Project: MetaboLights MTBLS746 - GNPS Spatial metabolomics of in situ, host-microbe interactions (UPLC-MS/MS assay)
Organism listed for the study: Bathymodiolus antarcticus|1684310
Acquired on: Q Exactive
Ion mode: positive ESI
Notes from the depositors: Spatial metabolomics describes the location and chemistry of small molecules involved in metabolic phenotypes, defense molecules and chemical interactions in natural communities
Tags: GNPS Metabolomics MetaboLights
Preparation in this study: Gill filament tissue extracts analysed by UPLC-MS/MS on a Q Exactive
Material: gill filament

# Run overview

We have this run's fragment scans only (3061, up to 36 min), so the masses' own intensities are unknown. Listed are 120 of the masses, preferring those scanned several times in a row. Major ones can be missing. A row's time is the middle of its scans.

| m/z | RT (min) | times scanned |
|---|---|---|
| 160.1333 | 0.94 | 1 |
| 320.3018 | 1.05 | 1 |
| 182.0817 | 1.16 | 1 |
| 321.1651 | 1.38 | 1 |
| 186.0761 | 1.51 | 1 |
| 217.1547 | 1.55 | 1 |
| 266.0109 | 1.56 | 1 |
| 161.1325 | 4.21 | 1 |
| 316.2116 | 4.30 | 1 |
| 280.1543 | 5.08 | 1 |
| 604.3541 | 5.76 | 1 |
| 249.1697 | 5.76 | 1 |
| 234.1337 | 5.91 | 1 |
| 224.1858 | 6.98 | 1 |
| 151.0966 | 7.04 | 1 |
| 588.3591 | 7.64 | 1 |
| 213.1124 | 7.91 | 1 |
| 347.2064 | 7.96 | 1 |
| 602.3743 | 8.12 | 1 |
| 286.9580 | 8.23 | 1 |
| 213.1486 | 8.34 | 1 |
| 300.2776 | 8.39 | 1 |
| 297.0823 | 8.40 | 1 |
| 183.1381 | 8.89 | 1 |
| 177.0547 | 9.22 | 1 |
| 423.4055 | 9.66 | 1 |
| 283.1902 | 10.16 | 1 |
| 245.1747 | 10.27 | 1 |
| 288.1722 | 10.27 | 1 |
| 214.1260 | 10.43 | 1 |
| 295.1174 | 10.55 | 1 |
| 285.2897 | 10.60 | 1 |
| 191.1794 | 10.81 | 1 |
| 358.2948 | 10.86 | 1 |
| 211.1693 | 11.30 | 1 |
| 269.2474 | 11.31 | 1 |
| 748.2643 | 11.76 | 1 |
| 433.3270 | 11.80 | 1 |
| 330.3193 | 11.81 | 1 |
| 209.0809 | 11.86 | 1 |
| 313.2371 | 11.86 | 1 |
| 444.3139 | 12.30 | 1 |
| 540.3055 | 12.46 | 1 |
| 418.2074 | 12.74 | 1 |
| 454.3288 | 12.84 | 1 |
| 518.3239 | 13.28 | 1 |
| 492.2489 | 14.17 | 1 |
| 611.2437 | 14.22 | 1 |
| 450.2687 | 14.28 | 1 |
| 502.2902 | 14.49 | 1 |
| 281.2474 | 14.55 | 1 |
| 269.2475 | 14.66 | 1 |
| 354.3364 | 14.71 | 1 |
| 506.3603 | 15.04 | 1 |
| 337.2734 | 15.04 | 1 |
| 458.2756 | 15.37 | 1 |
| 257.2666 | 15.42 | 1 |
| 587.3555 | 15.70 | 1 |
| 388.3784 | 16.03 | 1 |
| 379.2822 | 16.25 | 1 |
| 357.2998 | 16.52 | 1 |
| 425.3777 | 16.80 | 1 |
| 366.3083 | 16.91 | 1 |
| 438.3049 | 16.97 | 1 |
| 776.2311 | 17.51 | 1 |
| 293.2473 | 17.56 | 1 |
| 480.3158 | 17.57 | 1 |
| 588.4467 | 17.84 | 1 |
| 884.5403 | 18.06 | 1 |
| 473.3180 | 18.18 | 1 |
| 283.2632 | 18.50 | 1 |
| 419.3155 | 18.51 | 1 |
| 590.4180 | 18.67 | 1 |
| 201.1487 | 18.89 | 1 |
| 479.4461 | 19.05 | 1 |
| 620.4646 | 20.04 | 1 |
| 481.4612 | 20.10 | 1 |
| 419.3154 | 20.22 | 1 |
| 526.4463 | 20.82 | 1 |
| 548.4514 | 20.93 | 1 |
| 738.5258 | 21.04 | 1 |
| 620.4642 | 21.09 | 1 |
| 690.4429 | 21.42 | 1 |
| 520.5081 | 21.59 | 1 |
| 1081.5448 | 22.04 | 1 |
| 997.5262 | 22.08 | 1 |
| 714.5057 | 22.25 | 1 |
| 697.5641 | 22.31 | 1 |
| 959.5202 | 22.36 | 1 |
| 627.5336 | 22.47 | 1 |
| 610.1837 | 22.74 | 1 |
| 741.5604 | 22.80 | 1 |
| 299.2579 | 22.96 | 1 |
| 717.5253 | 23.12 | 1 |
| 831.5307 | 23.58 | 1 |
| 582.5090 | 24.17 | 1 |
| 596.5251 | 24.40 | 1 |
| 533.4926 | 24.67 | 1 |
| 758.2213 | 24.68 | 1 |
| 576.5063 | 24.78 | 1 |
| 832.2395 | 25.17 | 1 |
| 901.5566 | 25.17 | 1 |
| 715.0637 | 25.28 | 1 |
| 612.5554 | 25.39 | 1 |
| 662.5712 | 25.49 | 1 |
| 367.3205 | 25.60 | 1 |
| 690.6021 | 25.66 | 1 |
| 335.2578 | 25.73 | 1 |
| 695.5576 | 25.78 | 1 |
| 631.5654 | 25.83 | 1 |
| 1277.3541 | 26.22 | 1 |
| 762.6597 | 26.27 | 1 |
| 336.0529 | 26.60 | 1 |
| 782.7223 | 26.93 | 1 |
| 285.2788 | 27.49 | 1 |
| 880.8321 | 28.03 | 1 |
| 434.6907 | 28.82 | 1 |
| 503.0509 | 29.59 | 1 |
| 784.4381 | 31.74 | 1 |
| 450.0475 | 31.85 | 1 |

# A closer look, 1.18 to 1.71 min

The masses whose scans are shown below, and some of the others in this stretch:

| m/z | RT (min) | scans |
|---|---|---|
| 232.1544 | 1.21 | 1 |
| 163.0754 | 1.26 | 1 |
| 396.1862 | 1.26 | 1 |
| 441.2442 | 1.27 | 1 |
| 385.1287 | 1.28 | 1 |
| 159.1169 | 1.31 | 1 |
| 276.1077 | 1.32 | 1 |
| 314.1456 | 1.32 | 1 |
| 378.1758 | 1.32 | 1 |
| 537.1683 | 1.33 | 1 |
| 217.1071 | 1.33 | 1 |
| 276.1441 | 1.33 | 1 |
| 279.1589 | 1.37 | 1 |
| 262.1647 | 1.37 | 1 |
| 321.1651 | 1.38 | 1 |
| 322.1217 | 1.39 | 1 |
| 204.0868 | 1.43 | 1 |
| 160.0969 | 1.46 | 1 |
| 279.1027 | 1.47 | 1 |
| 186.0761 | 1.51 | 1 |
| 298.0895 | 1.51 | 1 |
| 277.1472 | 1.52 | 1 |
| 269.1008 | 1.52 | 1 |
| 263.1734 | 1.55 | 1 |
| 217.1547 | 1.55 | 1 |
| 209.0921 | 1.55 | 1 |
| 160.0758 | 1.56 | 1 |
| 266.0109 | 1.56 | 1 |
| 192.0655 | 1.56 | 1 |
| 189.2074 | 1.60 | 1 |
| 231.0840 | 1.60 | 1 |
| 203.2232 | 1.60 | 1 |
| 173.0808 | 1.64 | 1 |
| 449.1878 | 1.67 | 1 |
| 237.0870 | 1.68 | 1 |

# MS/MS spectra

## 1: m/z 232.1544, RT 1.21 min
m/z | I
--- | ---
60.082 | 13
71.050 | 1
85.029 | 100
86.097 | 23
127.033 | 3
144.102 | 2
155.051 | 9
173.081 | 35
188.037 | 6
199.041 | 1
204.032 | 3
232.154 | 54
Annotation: C11H22NO4, seen as [M]+: CAR 4:0.
Peak formulas, by exact mass:
- m/z 232.154 C11H22NO4+ (precursor)
- m/z 173.081 C8H13O4+ loss of C3H9N
- m/z 144.102 C7H14NO2+ loss of C4H8O2
- m/z 85.029 C4H5O2+ loss of C7H17NO2
- m/z 71.050 C4H7O+ loss of C7H15NO3
- m/z 60.082 C3H10N+ loss of C8H12O4

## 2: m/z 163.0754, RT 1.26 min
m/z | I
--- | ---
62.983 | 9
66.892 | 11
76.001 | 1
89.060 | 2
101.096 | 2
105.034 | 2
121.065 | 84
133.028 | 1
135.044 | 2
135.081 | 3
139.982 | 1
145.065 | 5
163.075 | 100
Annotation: The ion is C10H11O2+.
Peak formulas, by exact mass:
- m/z 163.075 C10H11O2+ (precursor)
- m/z 145.065 C10H9O+ loss of H2O
- m/z 121.065 C8H9O+ loss of C2H2O

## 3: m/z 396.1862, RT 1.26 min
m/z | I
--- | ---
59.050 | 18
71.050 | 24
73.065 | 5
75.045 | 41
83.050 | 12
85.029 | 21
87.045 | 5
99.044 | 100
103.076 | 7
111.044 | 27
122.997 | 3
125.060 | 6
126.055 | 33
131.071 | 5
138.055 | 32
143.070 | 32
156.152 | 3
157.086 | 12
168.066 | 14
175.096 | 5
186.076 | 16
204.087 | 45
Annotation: The ion is C16H30NO10+.
Peak formulas, by exact mass:
- m/z 204.087 C8H14NO5+ loss of C8H16O5
- m/z 186.076 C8H12NO4+
- m/z 175.096 C8H15O4+
- m/z 168.066 C8H10NO3+
- m/z 157.086 C8H13O3+
- m/z 143.070 C7H11O3+
- m/z 138.055 C7H8NO2+
- m/z 131.071 C6H11O3+
- m/z 126.055 C6H8NO2+
- m/z 125.060 C7H9O2+
- m/z 111.044 C6H7O2+
- m/z 103.076 C5H11O2+
- m/z 99.044 C5H7O2+
- m/z 87.045 C4H7O2+
- m/z 85.029 C4H5O2+
- m/z 83.050 C5H7O+
- m/z 75.045 C3H7O2+
- m/z 73.065 C4H9O+
- m/z 71.050 C4H7O+
- m/z 59.050 C3H7O+

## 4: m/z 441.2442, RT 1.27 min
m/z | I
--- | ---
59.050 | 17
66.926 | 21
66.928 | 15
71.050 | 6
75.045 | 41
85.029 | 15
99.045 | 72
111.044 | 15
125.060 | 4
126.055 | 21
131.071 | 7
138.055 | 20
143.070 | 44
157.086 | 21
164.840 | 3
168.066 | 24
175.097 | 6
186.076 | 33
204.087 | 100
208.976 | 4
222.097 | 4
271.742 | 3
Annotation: C18H37N2O10+; most likely C18H33NO10 as [M+NH4]+. No structure assigned.
Peak formulas, by exact mass:
- m/z 222.097 C8H16NO6+
- m/z 204.087 C8H14NO5+
- m/z 186.076 C8H12NO4+
- m/z 175.097 C8H15O4+
- m/z 168.066 C8H10NO3+
- m/z 157.086 C8H13O3+
- m/z 143.070 C7H11O3+
- m/z 138.055 C7H8NO2+
- m/z 131.071 C6H11O3+
- m/z 126.055 C6H8NO2+
- m/z 111.044 C6H7O2+
- m/z 99.045 C5H7O2+
- m/z 85.029 C4H5O2+
- m/z 75.045 C3H7O2+
- m/z 71.050 C4H7O+
- m/z 59.050 C3H7O+

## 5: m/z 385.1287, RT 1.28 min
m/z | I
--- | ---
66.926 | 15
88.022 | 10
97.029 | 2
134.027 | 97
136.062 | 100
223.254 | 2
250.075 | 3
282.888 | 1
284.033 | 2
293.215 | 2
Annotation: Putatively S-adenosylhomocysteine (C14H20N6O5S, [M+H]+): Nc1ncnc2c1ncn2C1OC(CSCCC(N)C(=O)O)C(O)C1O.
Peak formulas, by exact mass:
- m/z 250.075 C9H16NO5S+ loss of C5H5N5
- m/z 136.062 C5H6N5+ protonated adenine
- m/z 134.027 C4H8NO2S+
- m/z 97.029 C5H5O2+
- m/z 88.022 C3H6NS+

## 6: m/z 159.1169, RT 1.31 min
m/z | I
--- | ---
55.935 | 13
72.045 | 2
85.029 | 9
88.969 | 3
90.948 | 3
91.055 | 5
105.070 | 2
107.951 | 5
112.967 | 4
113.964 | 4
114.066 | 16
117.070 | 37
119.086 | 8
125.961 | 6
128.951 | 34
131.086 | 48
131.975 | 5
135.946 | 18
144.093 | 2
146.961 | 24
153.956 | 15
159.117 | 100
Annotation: The ion is C12H15+. May be an in-source fragment.

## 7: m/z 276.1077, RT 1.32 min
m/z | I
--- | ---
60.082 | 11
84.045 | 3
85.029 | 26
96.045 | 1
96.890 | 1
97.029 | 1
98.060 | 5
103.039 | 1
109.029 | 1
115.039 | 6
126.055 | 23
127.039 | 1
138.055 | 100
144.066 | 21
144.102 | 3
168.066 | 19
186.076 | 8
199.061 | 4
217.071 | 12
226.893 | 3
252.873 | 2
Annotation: The ion is C11H18NO7+.
Peak formulas, by exact mass:
- m/z 217.071 C9H13O6+ loss of C2H5NO
- m/z 199.061 C9H11O5+ loss of C2H7NO2
- m/z 186.076 C8H12NO4+ loss of C3H6O3
- m/z 168.066 C8H10NO3+ loss of C3H8O4
- m/z 144.066 C6H10NO3+ loss of C5H8O4
- m/z 138.055 C7H8NO2+ loss of C4H10O5
- m/z 126.055 C6H8NO2+ loss of C5H10O5
- m/z 115.039 C5H7O3+ loss of C6H11NO4
- m/z 98.060 C5H8NO+ loss of C6H10O6
- m/z 85.029 C4H5O2+ loss of C7H13NO5
- m/z 60.082 C3H10N+

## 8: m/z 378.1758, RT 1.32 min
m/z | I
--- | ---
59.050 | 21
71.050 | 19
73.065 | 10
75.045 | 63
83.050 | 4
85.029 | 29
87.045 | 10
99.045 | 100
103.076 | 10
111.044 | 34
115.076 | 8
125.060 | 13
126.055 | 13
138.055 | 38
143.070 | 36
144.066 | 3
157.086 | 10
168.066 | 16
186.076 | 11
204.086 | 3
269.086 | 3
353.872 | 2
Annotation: Ion formula probably C16H28NO9+.
Peak formulas, by exact mass:
- m/z 186.076 C8H12NO4+ loss of C8H16O5
- m/z 168.066 C8H10NO3+
- m/z 157.086 C8H13O3+
- m/z 143.070 C7H11O3+
- m/z 138.055 C7H8NO2+
- m/z 126.055 C6H8NO2+
- m/z 125.060 C7H9O2+
- m/z 115.076 C6H11O2+
- m/z 111.044 C6H7O2+
- m/z 103.076 C5H11O2+
- m/z 99.045 C5H7O2+
- m/z 87.045 C4H7O2+
- m/z 85.029 C4H5O2+
- m/z 75.045 C3H7O2+
- m/z 73.065 C4H9O+
- m/z 71.050 C4H7O+
- m/z 59.050 C3H7O+

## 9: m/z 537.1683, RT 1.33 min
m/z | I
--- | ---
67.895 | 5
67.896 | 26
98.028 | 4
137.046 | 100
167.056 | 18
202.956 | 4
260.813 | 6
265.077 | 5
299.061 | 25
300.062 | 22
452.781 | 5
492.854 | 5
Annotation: The ion is C20H25N8O10+.
Peak formulas, by exact mass:
- m/z 300.062 C14H10N3O5+
- m/z 167.056 C5H11O6+

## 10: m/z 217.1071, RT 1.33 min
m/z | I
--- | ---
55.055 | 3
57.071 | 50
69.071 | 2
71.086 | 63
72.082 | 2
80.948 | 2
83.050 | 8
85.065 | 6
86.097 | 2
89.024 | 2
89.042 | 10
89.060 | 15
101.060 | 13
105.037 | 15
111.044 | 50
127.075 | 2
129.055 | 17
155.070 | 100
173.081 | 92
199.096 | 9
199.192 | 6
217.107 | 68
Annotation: Ion formula probably C9H14N4NaO+. Class: Carboxylic acids and derivatives.
Peak formulas, by exact mass:
- m/z 217.107 C9H14N4NaO+ (precursor)
- m/z 199.096 C9H12N4Na+ loss of H2O
- m/z 173.081 C7H10N4Na+ loss of C2H4O
- m/z 129.055 C7H8NNa+•
- m/z 85.065 C5H9O+ loss of C4H5N4Na
- m/z 83.050 C5H7O+ loss of C4H7N4Na
- m/z 71.086 C5H11+ loss of C4H3N4NaO
- m/z 57.071 C4H9+ loss of C5H5N4NaO

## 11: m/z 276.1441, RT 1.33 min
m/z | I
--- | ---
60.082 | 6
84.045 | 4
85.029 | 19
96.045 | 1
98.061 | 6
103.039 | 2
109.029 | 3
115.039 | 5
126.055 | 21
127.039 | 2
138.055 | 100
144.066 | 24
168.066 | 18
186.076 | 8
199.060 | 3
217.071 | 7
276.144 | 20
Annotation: The ion is C12H22NO6+.
Peak formulas, by exact mass:
- m/z 276.144 C12H22NO6+ (precursor)
- m/z 217.071 C9H13O6+ loss of C3H9N
- m/z 186.076 C8H12NO4+ loss of C4H10O2
- m/z 144.066 C6H10NO3+ loss of C6H12O3
- m/z 138.055 C7H8NO2+
- m/z 126.055 C6H8NO2+ loss of C6H14O4
- m/z 115.039 C5H7O3+ loss of C7H15NO3
- m/z 98.061 C5H8NO+ loss of C7H14O5
- m/z 85.029 C4H5O2+ loss of C8H17NO4
- m/z 84.045 C4H6NO+ loss of C8H16O5
- m/z 60.082 C3H10N+
Structure candidates, most likely first:
- CC(=O)NC1C(OC2CCC2)OC(CO)C(O)C1O as [M+H]+ (0.17)
- CC(C)CC(NC(C=O)C(O)C(O)C(O)CO)C(=O)O as [M+H-H2O]+ (0.09)
- something else (0.74)

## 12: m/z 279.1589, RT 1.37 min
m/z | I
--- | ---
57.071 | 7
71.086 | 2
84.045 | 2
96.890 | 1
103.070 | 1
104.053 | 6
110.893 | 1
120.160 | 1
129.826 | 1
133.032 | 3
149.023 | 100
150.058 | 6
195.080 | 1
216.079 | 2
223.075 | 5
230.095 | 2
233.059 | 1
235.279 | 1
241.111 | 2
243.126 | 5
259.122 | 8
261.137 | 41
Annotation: C16H23O4+; most likely C16H22O4 as [M+H]+. No structure assigned.
Peak formulas, by exact mass:
- m/z 149.023 C8H5O3+ loss of C8H18O
- m/z 57.071 C4H9+
Structure candidates for C16H22O4 [M+H]+, most likely first:
- Octyl hydrogen phthalate, CCCCCCCCOC(=O)c1ccccc1C(=O)O (0.25)
- Dibutyl phthalate, CCCCOC(=O)c1ccccc1C(=O)OCCCC (0.12)
- Diisobutyl phthalate, CC(C)COC(=O)c1ccccc1C(=O)OCC(C)C (0.09)
- 2-(5-methylheptoxycarbonyl)benzoic acid, CCC(C)CCCCOC(=O)c1ccccc1C(=O)O (0.06)
- MEHP, CCCCC(CC)COC(=O)c1ccccc1C(=O)O (0.06)
- something else (0.42)

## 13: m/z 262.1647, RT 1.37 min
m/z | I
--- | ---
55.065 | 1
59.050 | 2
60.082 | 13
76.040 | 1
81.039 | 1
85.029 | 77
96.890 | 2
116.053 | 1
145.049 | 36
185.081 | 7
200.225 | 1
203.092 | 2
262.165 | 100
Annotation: Fragments are those of a acylcarnitine. Mass fits CAR 5:0;O, C12H23NO5, as [M+H]+.
Peak formulas, by exact mass:
- m/z 262.165 C12H24NO5+ (precursor)
- m/z 185.081 C9H13O4+
- m/z 145.049 C6H9O4+ loss of C6H15NO
- m/z 85.029 C4H5O2+ loss of C8H19NO3
- m/z 60.082 C3H10N+

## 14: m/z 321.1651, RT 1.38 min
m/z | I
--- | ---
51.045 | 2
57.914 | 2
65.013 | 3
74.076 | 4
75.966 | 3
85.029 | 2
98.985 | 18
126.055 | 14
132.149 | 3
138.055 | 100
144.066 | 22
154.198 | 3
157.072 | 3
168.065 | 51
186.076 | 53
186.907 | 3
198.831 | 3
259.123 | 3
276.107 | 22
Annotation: The ion is C13H25N2O7+. Class: Organooxygen compounds.
Peak formulas, by exact mass:
- m/z 186.076 C8H12NO4+ loss of C5H13NO3
- m/z 168.065 C8H10NO3+
- m/z 144.066 C6H10NO3+ loss of C7H15NO4
- m/z 138.055 C7H8NO2+
- m/z 126.055 C6H8NO2+ loss of C7H17NO5

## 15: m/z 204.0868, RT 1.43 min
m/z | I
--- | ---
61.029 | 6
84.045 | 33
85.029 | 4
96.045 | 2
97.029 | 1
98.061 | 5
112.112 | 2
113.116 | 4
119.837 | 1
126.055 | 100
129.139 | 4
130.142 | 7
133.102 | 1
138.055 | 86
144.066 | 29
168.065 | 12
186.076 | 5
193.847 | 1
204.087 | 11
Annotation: N-acetylglucosamine, C8H15NO6, [M+H-H2O]+, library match (level 2). SMILES C1(O)OC(CO)C(O)C(O)C1NC(C)=O A positional isomer or stereoisomer could give the same spectrum.
Peak formulas, by exact mass:
- m/z 204.087 C8H14NO5+ (precursor)
- m/z 186.076 C8H12NO4+ loss of H2O
- m/z 168.065 C8H10NO3+ loss of 2 H2O
- m/z 144.066 C6H10NO3+ loss of C2H4O2
- m/z 138.055 C7H8NO2+
- m/z 126.055 C6H8NO2+ loss of C2H6O3
- m/z 98.061 C5H8NO+ loss of C3H6O4
- m/z 97.029 C5H5O2+ loss of C3H9NO3
- m/z 96.045 C5H6NO+ loss of C3H8O4
- m/z 84.045 C4H6NO+ loss of C4H8O4
- m/z 61.029 C2H5O2+ loss of C6H9NO3

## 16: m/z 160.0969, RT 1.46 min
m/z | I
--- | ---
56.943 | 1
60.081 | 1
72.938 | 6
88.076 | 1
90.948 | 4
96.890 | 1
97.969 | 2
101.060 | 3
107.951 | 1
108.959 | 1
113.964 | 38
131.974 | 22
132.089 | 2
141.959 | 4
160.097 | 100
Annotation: Ion formula probably C7H14NO3+. The call may need more than this one scan.

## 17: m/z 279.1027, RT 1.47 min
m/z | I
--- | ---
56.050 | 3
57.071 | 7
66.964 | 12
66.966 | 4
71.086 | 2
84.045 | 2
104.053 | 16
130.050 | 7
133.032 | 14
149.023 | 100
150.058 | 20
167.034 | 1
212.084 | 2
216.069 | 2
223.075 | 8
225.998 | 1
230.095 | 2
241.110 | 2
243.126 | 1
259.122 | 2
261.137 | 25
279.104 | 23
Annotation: Fragments with one fitting formula: 130.050 C5H8NO3+, 57.071 C4H9+. No confident formula. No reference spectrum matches.

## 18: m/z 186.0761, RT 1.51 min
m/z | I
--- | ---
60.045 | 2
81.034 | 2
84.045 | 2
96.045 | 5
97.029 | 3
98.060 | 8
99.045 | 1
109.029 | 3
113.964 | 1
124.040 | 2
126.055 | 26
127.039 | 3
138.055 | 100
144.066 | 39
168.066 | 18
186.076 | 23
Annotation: Elutes with scan 15, and together they fit one molecule, C8H15NO6, as [M+H-H2O]+ there and [M+H-2H2O]+ here. So this ion is probably C8H12NO4+.
Peak formulas, by exact mass:
- m/z 186.076 C8H12NO4+ (precursor)
- m/z 168.066 C8H10NO3+ loss of H2O
- m/z 144.066 C6H10NO3+ loss of C2H2O
- m/z 138.055 C7H8NO2+ loss of CH4O2
- m/z 126.055 C6H8NO2+ loss of C2H4O2
- m/z 98.060 C5H8NO+ loss of C3H4O3
- m/z 96.045 C5H6NO+ loss of C3H6O3

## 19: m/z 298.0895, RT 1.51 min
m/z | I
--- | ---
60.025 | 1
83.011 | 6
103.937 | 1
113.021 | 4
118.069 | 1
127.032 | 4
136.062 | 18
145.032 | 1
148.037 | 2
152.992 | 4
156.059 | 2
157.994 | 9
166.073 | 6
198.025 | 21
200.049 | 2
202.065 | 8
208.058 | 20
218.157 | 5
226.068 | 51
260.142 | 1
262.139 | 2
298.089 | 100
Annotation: Ion formula probably C11H17NNaO7+.
Peak formulas, by exact mass:
- m/z 298.089 C11H17NNaO7+ (precursor)
- m/z 226.068 C8H13NNaO5+ loss of C3H4O2
- m/z 208.058 C8H11NNaO4+ loss of C3H6O3
- m/z 148.037 C6H7NNaO2+ loss of C5H10O5
- m/z 136.062 C4H10NO4+ loss of C7H7NaO3
- m/z 113.021 C3H6NaO3+ loss of C8H11NO4
- m/z 83.011 C2H4NaO2+
Structure candidates for C11H17NO7 [M+Na]+, most likely first:
- CC(O)=NC1C2OCC(O2)C(O)C1OC(C)C(=O)O (0.34)
- CC(=O)NC1C2COC(O2)C(O)C1OC(C)C(=O)O (0.04)
- something else (0.62)

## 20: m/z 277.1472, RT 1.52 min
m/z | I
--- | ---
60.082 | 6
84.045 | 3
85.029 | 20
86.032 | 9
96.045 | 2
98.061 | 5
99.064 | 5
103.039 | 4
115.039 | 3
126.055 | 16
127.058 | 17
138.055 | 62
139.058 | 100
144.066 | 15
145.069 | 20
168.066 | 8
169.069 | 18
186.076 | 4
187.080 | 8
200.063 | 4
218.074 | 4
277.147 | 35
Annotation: Ion formula probably C12H22NO6+. What was isolated is the M+1 isotope of that ion.

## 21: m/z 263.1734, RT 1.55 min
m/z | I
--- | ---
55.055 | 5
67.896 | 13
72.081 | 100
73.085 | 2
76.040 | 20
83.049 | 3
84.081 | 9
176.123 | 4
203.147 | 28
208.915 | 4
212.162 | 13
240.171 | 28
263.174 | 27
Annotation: Fragments with one fitting formula: 84.081 C5H10N+, 76.040 C2H6NO2+, 72.081 C4H10N+, 55.055 C4H7+. No confident formula. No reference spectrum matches.

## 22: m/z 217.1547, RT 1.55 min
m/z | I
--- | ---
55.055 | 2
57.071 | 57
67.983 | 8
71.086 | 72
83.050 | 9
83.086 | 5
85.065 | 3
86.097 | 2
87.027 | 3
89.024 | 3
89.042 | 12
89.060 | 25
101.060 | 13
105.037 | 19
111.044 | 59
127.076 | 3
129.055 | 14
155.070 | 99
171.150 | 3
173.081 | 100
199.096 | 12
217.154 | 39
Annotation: The ion is C10H21N2O3+. A better scan would help confirm this.

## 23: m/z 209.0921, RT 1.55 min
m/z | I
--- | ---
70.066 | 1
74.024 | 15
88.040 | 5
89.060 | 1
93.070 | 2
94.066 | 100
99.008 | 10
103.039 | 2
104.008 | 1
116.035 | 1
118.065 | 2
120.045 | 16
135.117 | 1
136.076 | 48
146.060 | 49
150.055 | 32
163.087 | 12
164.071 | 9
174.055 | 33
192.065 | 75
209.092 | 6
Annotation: Neutral formula C10H12N2O3 ([M+H]+); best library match Kynurenine, SMILES Nc1ccccc1C(=O)CC(N)C(=O)O.
Peak formulas, by exact mass:
- m/z 209.092 C10H13N2O3+ (precursor)
- m/z 192.065 C10H10NO3+ loss of NH3
- m/z 174.055 C10H8NO2+ loss of H2O + NH3
- m/z 164.071 C9H10NO2+ loss of CH3NO
- m/z 163.087 C9H11N2O+ loss of CH2O2
- m/z 150.055 C8H8NO2+ loss of C2H5NO
- m/z 146.060 C9H8NO+ loss of CH5NO2
- m/z 136.076 C8H10NO+ loss of C2H3NO2
- m/z 120.045 C7H6NO+ loss of C3H7NO2
- m/z 118.065 C8H8N+ loss of C2H5NO3
- m/z 99.008 C4H3O3+ loss of C6H10N2
- m/z 94.066 C6H8N+ loss of C4H5NO3
- m/z 88.040 C3H6NO2+ loss of C7H7NO
- m/z 74.024 C2H4NO2+ loss of C8H9NO

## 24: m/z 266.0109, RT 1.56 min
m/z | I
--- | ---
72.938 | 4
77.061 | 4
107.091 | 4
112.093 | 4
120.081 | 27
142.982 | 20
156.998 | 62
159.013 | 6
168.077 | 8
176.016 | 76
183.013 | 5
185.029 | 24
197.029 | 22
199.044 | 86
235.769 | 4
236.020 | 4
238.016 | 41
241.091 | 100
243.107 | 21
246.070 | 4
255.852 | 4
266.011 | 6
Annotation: Mass differences fit CO to 238.016. No confident formula. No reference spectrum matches.

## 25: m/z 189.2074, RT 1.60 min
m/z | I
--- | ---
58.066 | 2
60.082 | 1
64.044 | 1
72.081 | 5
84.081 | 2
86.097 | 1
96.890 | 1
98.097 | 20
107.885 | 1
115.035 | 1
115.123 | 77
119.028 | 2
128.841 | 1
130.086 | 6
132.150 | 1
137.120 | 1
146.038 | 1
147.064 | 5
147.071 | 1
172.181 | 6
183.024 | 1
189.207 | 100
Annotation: Tentatively NCCCNCCCNCCCN or a related isomer (C9H24N4, [M+H]+).
Peak formulas, by exact mass:
- m/z 189.207 C9H25N4+ (precursor)
- m/z 172.181 C9H22N3+ loss of NH3
- m/z 115.123 C6H15N2+ loss of C3H10N2
- m/z 98.097 C6H12N+
- m/z 72.081 C4H10N+ loss of C5H15N3
Structure candidates for C9H24N4 [M+H]+, most likely first:
- NCCCNCCCNCCCN (0.46)
- something else (0.54)

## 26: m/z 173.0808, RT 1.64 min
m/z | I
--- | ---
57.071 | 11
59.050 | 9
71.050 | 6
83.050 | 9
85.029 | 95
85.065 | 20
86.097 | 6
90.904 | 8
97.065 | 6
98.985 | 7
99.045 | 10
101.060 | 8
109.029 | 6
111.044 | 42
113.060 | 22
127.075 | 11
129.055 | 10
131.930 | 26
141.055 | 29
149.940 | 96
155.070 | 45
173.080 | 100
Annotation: Mass differences fit H2O to 155.070, CH4O to 141.055, CH2O2 to 127.075, C2H4O2 to 113.060. Fragments with one fitting formula: 155.070 C8H11O3+, 129.055 C6H9O3+, 127.075 C7H11O2+, 113.060 C6H9O2+, 111.044 C6H7O2+, 101.060 C5H9O2+, 99.045 C5H7O2+, 97.065 C6H9O+, 85.065 C5H9O+, 85.029 C4H5O2+, 83.050 C5H7O+, 59.050 C3H7O+, 57.071 C4H9+. No confident formula. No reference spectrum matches.

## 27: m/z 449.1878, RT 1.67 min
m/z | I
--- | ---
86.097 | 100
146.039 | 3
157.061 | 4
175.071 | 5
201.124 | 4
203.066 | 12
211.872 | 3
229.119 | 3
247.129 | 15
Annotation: Ion formula probably C17H29N4O10+.
Peak formulas, by exact mass:
- m/z 247.129 C10H19N2O5+
- m/z 203.066 C7H11N2O5+
- m/z 175.071 C6H11N2O4+
- m/z 157.061 C6H9N2O3+
- m/z 86.097 C5H12N+

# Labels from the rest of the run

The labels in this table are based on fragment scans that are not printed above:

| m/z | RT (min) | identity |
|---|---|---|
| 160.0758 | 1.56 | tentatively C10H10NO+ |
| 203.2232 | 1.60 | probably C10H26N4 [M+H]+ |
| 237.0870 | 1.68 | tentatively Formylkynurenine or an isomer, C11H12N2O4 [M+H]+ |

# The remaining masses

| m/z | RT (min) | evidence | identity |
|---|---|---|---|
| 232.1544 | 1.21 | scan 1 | putatively CAR 4:0, C11H22NO4 [M]+ |
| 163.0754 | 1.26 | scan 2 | C10H11O2+ |
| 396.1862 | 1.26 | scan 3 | C16H30NO10+ |
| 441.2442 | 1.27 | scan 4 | probably C18H33NO10 [M+NH4]+ |
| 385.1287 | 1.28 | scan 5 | putatively S-adenosylhomocysteine, C14H20N6O5S [M+H]+ |
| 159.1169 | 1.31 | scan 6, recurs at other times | probably C12H15+ (perhaps background, or a peak's tail) |
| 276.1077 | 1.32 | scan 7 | C11H18NO7+ |
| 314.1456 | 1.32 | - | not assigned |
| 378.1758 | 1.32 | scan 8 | tentatively C16H28NO9+ |
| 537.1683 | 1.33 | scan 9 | C20H25N8O10+ |
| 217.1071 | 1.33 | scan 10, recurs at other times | tentatively C9H14N4NaO+ (perhaps background, or a peak's tail) |
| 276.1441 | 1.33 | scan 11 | C12H22NO6+ |
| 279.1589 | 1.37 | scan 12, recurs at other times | probably C16H22O4 [M+H]+ (perhaps background, or a peak's tail) |
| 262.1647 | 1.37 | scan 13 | CAR 5:0;O, C12H23NO5 [M+H]+ |
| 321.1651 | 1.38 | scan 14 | C13H25N2O7+ |
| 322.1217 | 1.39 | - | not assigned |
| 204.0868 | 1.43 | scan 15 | putatively N-acetylglucosamine, C8H15NO6 [M+H-H2O]+ |
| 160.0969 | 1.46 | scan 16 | tentatively C7H14NO3+ |
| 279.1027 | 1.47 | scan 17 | not assigned |
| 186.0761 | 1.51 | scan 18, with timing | probably [M+H-2H2O]+ of the molecule that gives 204.0868 (putatively N-acetylglucosamine) |
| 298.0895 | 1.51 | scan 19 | tentatively C11H17NNaO7+ |
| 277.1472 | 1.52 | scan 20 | perhaps an isotope peak of C12H22NO6+ |
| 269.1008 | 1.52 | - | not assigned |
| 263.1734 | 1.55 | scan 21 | not assigned |
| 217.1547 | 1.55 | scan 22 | probably C10H21N2O3+ |
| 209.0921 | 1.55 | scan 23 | putatively Kynurenine, C10H12N2O3 [M+H]+ |
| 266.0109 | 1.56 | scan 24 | not assigned |
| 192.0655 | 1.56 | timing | probably [M+H-NH3]+ of the molecule that gives 209.0921 (putatively Kynurenine) |
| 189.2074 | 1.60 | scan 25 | tentatively NCCCNCCCNCCCN or an isomer, C9H24N4 [M+H]+, usually a lab contaminant |
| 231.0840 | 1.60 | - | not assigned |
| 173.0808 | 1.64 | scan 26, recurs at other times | not assigned (perhaps background, or a peak's tail) |
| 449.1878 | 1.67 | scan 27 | tentatively C17H29N4O10+ |

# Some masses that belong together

- At 1.43 min, 2 masses probably come from one molecule, putatively N-acetylglucosamine (C8H15NO6): 204.0868 [M+H-H2O]+ and 186.0761 [M+H-2H2O]+.
- At 1.55 min, 2 masses probably come from one molecule, putatively Kynurenine (C10H12N2O3): 209.0921 [M+H]+ and 192.0655 [M+H-NH3]+.